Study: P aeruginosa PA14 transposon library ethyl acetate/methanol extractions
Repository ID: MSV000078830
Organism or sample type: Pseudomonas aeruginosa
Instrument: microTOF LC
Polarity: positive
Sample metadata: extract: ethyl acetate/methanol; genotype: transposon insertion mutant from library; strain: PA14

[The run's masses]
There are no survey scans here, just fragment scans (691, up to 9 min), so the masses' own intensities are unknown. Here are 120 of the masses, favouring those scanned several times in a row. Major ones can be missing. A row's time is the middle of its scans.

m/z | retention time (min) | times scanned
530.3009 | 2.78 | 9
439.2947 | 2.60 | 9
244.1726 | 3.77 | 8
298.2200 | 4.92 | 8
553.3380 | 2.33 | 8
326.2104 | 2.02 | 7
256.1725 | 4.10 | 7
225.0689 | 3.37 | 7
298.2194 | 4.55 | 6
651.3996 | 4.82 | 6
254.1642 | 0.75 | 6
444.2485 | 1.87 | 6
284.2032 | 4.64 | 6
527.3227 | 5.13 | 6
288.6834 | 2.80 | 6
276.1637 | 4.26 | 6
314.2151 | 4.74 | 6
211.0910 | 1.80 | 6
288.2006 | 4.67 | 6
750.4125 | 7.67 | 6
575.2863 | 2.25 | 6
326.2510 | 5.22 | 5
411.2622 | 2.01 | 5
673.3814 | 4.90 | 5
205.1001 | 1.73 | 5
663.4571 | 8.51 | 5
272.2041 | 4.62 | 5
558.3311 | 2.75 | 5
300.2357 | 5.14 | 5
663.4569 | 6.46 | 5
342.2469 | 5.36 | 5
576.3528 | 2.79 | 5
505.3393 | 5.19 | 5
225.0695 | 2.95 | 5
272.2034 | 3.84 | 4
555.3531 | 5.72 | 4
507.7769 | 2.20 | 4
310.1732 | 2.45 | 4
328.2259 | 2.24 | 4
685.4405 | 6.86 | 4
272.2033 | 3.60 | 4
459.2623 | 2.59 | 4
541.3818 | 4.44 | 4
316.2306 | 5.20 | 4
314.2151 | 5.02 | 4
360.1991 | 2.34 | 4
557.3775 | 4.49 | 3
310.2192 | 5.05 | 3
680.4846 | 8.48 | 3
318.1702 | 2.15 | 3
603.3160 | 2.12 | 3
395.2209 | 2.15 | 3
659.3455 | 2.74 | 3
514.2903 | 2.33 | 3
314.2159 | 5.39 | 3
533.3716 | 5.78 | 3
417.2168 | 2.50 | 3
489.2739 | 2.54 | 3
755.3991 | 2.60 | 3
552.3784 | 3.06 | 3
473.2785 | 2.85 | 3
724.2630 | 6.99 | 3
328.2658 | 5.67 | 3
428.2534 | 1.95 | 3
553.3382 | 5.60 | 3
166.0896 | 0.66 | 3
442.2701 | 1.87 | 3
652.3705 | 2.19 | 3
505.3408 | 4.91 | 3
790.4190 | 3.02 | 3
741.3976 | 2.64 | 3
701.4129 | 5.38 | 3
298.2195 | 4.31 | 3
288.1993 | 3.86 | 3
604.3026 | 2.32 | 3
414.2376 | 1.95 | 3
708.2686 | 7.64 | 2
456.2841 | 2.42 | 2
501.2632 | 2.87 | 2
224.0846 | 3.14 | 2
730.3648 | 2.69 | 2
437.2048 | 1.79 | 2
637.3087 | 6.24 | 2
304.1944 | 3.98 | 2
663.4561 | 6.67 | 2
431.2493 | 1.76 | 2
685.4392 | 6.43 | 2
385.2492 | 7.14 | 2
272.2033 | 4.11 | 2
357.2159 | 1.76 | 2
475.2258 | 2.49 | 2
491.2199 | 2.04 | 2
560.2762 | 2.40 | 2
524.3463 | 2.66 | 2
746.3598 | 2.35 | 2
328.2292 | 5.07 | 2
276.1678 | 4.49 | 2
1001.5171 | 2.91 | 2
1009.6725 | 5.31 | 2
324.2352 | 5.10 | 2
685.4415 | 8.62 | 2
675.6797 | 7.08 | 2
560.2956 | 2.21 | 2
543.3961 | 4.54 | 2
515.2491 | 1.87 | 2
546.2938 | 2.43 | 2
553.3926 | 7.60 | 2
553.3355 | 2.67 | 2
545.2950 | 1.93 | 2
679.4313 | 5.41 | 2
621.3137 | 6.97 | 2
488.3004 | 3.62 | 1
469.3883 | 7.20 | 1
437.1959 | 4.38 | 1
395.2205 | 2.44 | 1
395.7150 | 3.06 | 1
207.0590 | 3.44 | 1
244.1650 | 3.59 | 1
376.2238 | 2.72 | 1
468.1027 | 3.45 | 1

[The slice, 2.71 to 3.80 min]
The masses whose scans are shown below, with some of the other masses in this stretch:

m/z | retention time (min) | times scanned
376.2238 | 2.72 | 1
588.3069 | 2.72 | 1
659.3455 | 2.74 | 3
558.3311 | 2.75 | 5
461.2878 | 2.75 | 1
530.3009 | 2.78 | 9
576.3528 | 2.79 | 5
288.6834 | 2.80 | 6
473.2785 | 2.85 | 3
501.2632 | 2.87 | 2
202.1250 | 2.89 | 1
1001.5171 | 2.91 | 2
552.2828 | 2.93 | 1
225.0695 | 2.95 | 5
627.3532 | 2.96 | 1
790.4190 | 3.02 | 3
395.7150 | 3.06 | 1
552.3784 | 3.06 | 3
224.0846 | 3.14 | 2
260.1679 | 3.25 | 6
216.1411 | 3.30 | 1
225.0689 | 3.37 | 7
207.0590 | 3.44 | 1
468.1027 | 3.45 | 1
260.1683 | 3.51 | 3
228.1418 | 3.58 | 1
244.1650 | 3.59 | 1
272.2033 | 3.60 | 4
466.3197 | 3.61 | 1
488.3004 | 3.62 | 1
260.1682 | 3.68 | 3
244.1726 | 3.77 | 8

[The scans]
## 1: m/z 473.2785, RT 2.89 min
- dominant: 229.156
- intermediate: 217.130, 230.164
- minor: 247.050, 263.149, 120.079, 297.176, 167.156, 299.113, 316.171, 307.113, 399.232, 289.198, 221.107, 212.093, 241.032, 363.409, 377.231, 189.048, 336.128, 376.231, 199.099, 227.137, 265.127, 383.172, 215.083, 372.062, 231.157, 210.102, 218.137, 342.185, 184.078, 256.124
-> Ion C25H37N4O5+, likely [M+H]+ of C25H36N4O5; structure open. This scan alone may not settle the call. Estimated probability 0.93.
Ranked candidates for C25H36N4O5 [M+H]+: CCC(C)C(NC(=O)C1CCCN1C(=O)C(Cc1ccccc1)NC(=O)C1CCCN1)C(=O)O (in silico) (0.17); CC(C)CC(NC(=O)C1CCCN1C(=O)C(Cc1ccccc1)NC(=O)C1CCCN1)C(=O)O (in silico) (0.03); none of these (0.80)
Fragment ions: 120.079 C8H10N+; 167.156 C10H19N2+; 189.048 C6H9N2O5+; 212.093 C10H14NO4+; 217.130 C8H17N4O3+; 221.107 C15H13N2+; 230.164 C14H20N3+; 263.149 C13H19N4O2+; 299.113 C15H15N4O3+; 316.171 C22H22NO+; 399.232 C23H31N2O4+ (loss of C2H6N2O)

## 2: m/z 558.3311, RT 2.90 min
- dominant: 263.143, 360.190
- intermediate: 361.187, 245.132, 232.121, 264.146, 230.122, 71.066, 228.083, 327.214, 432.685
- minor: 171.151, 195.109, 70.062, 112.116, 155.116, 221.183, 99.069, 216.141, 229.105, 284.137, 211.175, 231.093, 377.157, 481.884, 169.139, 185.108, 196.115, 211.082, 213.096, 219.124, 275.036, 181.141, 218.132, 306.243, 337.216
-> [M+H]+ of C29H43N5O6; probably CC(C)C(N)C(=O)NC(C(=O)N1CCCC1C(=O)N1CCCC1C(=O)NC(Cc1ccccc1)C(=O)O)C(C)C or a near isomer. Estimated probability 0.74. Class: Polypeptides. This scan alone may not settle the call.
Fragment ions: 185.108 C12H13N2+; 195.109 C5H15N4O4+; 211.082 C8H11N4O3+; 216.141 C14H18NO+; 228.083 C17H10N+; 229.105 C11H17O5+; 231.093 C16H11N2+; 232.121 C11H14N5O+; 245.132 C19H17+; 263.143 C19H19O+; 306.243 C19H32NO2+; 327.214 C18H31O5+; 361.187 C18H25N4O4+

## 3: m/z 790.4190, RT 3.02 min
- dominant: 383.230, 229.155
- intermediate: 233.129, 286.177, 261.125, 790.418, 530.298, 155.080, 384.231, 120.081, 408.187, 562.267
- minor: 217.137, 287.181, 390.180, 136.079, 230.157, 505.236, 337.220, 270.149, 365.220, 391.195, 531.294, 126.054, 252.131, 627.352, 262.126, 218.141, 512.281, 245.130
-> Tentative composition C41H56N7O9+. This scan alone may not settle the call. Estimated probability 0.63.
Ranked candidates for C41H55N7O9 [M+H]+: CCC(C)C(NC(=O)C1CCCN1C(=O)CNC(=O)C1CCCN1C(=O)C(Cc1ccccc1)NC(=O)C1CCCN1C(=O)C(N)Cc1ccc(O)cc1)C(=O)O (0.33); none of these (0.67)
Fragment ions: 120.081 C8H10N+; 229.155 C11H21N2O3+; 233.129 C13H17N2O2+; 252.131 C7H18N5O5+; 790.418 precursor

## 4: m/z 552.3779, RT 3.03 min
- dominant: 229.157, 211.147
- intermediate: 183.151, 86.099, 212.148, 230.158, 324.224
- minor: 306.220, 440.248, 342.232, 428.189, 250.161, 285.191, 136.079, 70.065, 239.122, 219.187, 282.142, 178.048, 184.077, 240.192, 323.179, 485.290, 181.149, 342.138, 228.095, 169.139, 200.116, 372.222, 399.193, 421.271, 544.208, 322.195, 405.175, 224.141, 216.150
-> Ion C28H50N5O6+, likely [M+H]+ of C28H49N5O6; structure open. Estimated probability 0.77.
Ranked candidates for C28H49N5O6 [M+H]+: CC(C)CC(N)C(=O)N1CCCC1C(=O)NC(CC(C)C)C(=O)N1CCCC1C(=O)NC(CC(C)C)C(=O)O (0.15); CCC(C)C(N)C(=O)N1CCCC1C(=O)NC(C(=O)N1CCCC1C(=O)NC(C(=O)O)C(C)CC)C(C)CC (in silico) (0.03); none of these (0.82)
Fragment ions: 70.065 C4H8N+; 183.151 C10H19N2O+; 184.077 C12H10NO+; 211.147 C16H19+; 219.187 C14H23N2+; 239.122 C8H19N2O6+; 250.161 C18H20N+; 285.191 C13H25N4O3+; 306.220 C17H28N3O2+; 322.195 C13H28N3O6+; 324.224 C12H30N5O5+; 342.138 C13H20N5O6+; 342.232 C12H32N5O6+; 372.222 C16H30N5O5+; 421.271 C23H37N2O5+; 440.248 C20H34N5O6+

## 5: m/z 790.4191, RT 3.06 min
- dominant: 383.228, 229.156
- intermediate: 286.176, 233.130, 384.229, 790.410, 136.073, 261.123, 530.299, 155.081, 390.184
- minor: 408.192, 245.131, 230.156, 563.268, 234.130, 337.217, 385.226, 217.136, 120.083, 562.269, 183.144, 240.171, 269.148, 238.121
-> Tentative composition C41H56N7O9+. This scan alone may not settle the call. Estimated probability 0.68.
Ranked candidates for C41H55N7O9 [M+H]+: CCC(C)C(NC(=O)C1CCCN1C(=O)CNC(=O)C1CCCN1C(=O)C(Cc1ccccc1)NC(=O)C1CCCN1C(=O)C(N)Cc1ccc(O)cc1)C(=O)O (0.42); none of these (0.58)
Fragment ions: 155.081 C7H11N2O2+; 230.156 C15H20NO+; 261.123 C14H17N2O3+; 562.269 C30H36N5O6+; 790.410 precursor

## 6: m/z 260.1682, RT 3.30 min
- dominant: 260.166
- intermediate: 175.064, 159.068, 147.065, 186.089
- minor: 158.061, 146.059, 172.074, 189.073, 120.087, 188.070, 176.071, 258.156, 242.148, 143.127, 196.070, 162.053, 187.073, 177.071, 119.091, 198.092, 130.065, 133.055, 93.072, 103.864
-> Likely calcium adduct ion: CaC15H26N+. Estimated probability 0.82.

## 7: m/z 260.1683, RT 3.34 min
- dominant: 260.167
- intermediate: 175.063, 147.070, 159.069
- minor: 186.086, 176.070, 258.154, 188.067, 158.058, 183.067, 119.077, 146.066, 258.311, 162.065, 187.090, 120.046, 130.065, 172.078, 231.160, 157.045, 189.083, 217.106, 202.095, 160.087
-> Likely calcium adduct ion: CaC15H26N+. Estimated probability 0.82.

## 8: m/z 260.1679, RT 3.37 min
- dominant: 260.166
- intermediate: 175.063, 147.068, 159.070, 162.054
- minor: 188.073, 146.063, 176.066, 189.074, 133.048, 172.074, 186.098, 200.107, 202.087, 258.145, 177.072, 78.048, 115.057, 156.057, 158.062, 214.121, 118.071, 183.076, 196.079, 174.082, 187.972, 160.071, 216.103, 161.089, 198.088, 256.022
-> Likely calcium adduct ion: CaC15H26N+. Estimated probability 0.70.

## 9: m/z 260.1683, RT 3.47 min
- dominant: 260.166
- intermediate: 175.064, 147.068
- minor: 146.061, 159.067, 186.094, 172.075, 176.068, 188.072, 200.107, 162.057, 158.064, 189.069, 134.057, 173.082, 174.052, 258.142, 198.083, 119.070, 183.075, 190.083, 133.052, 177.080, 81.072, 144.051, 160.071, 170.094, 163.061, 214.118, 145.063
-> [M+H]+ of C16H21NO2; best candidate, uncertain: 2-heptyl-3-hydroxy-4(1H)-Quinolone, CCCCCCCc1nc2ccccc2c(O)c1O. Estimated probability 0.64.
Ranked candidates for C16H21NO2 [M+H]+: 2-heptyl-3-hydroxy-4(1H)-Quinolone, CCCCCCCc1nc2ccccc2c(O)c1O (0.64); none of these (0.36)
Fragment ions: 146.061 C9H8NO+; 172.075 C11H10NO+ (loss of C5H12O); 188.072 C11H10NO2+ (loss of C5H12); 200.107 C13H14NO+ (loss of C3H8O); 260.166 precursor

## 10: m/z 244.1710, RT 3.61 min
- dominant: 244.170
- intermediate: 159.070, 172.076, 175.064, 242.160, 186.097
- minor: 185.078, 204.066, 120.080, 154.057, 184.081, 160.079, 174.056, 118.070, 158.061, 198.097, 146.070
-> Tentative composition C16H22NO+. This scan alone may not settle the call.

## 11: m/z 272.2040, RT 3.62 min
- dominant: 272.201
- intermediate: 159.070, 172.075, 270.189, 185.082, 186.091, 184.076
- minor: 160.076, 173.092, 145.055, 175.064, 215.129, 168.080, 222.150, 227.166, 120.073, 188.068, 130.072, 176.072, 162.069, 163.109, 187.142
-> Tentative composition C18H26NO+. This scan alone may not settle the call.

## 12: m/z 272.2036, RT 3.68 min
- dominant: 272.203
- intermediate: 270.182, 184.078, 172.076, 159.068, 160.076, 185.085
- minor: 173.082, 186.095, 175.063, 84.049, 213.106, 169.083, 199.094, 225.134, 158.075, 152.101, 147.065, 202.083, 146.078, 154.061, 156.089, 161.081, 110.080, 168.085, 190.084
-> Tentative composition C18H26NO+. This scan alone may not settle the call.

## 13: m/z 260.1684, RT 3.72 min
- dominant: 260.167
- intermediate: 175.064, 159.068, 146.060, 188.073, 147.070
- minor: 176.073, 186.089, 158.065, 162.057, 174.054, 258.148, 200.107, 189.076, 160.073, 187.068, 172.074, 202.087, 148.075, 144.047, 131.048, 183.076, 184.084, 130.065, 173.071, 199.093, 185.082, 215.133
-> Likely calcium adduct ion: CaC15H26N+. Estimated probability 0.82.

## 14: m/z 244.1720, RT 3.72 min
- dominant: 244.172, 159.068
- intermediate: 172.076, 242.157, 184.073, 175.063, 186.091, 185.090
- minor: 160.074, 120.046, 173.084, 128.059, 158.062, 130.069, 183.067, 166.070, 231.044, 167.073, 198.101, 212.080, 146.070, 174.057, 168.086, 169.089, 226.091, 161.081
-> Ion C16H22NO+, likely [M+H]+ of C16H21NO; structure open. Estimated probability 0.85. Class: Quinolines and derivatives.
Ranked candidates for C16H21NO [M+H]+: HHQ, CCCCCCCc1cc(=O)c2ccccc2[nH]1 (0.13); 2-(5-methylhexyl)-1H-quinolin-4-one, CC(C)CCCCc1cc(=O)c2ccccc2[nH]1 (0.05); none of these (0.82)
Fragment ions: 120.046 C7H6NO+; 158.062 C10H8NO+ (loss of C6H14); 172.076 C11H10NO+ (loss of C5H12); 186.091 C12H12NO+ (loss of C4H10); 244.172 precursor

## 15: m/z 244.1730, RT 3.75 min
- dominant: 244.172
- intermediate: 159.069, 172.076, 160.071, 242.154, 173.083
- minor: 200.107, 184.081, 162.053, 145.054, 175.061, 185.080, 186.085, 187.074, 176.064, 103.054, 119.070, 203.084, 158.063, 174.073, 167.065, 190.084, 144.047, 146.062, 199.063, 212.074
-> [M+H]+ of C16H21NO; best candidate, uncertain: HHQ, CCCCCCCc1cc(=O)c2ccccc2[nH]1. This scan alone may not settle the call. Estimated probability 0.62.
Ranked candidates for C16H21NO [M+H]+: HHQ, CCCCCCCc1cc(=O)c2ccccc2[nH]1 (0.62); none of these (0.38)
Fragment ions: 103.054 C8H7+; 172.076 C11H10NO+ (loss of C5H12); 200.107 C13H14NO+ (loss of C3H8); 244.172 precursor

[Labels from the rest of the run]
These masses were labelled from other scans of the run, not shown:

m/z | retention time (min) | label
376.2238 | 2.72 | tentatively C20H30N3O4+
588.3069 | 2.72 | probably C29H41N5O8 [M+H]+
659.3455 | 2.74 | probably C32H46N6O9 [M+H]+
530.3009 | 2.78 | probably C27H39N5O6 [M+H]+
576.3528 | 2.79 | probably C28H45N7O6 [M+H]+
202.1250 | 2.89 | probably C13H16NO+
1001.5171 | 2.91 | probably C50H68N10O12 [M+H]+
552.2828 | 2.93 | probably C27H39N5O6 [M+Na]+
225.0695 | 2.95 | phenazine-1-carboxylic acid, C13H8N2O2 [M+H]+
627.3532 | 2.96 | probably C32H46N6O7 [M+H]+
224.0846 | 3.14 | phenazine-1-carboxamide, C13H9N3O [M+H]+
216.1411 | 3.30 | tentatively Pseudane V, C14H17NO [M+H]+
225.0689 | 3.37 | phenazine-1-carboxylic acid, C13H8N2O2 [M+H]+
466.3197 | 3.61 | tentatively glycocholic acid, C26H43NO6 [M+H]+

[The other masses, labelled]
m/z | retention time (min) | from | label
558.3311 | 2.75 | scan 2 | likely CC(C)C(N)C(=O)NC(C(=O)N1CCCC1C(=O)N1CCCC1C(=O)NC(Cc1ccccc1)C(=O)O)C(C)C or an isomer, C29H43N5O6 [M+H]+
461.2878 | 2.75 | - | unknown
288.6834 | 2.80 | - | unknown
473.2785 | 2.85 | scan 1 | probably C25H36N4O5 [M+H]+
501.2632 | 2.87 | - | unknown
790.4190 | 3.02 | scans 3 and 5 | tentatively C41H56N7O9+
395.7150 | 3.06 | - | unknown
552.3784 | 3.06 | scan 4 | probably C28H49N5O6 [M+H]+
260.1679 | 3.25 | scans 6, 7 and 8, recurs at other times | probably a calcium adduct ion (perhaps background, or a peak's tail)
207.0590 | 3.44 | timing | probably [M+H-H2O]+ of the molecule that gives 225.0689 (phenazine-1-carboxylic acid)
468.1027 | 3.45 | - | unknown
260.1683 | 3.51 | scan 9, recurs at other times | tentatively 2-heptyl-3-hydroxy-4(1H)-Quinolone, C16H21NO2 [M+H]+ (perhaps background, or a peak's tail)
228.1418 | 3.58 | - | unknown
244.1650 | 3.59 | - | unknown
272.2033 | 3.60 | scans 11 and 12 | tentatively C18H26NO+
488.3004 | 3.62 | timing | probably [M+Na]+ of the molecule that gives 466.3197 (tentatively glycocholic acid)
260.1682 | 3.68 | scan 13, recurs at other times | probably a calcium adduct ion (perhaps background, or a peak's tail)
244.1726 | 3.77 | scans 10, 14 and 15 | tentatively HHQ, C16H21NO [M+H]+

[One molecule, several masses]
- At 3.37 min, 2 masses probably come from one molecule, phenazine-1-carboxylic acid (C13H8N2O2): 225.0689 [M+H]+ and 207.0590 [M+H-H2O]+.
- At 3.61 min, 2 masses probably come from one molecule, tentatively glycocholic acid (C26H43NO6): 466.3197 [M+H]+ and 488.3004 [M+Na]+.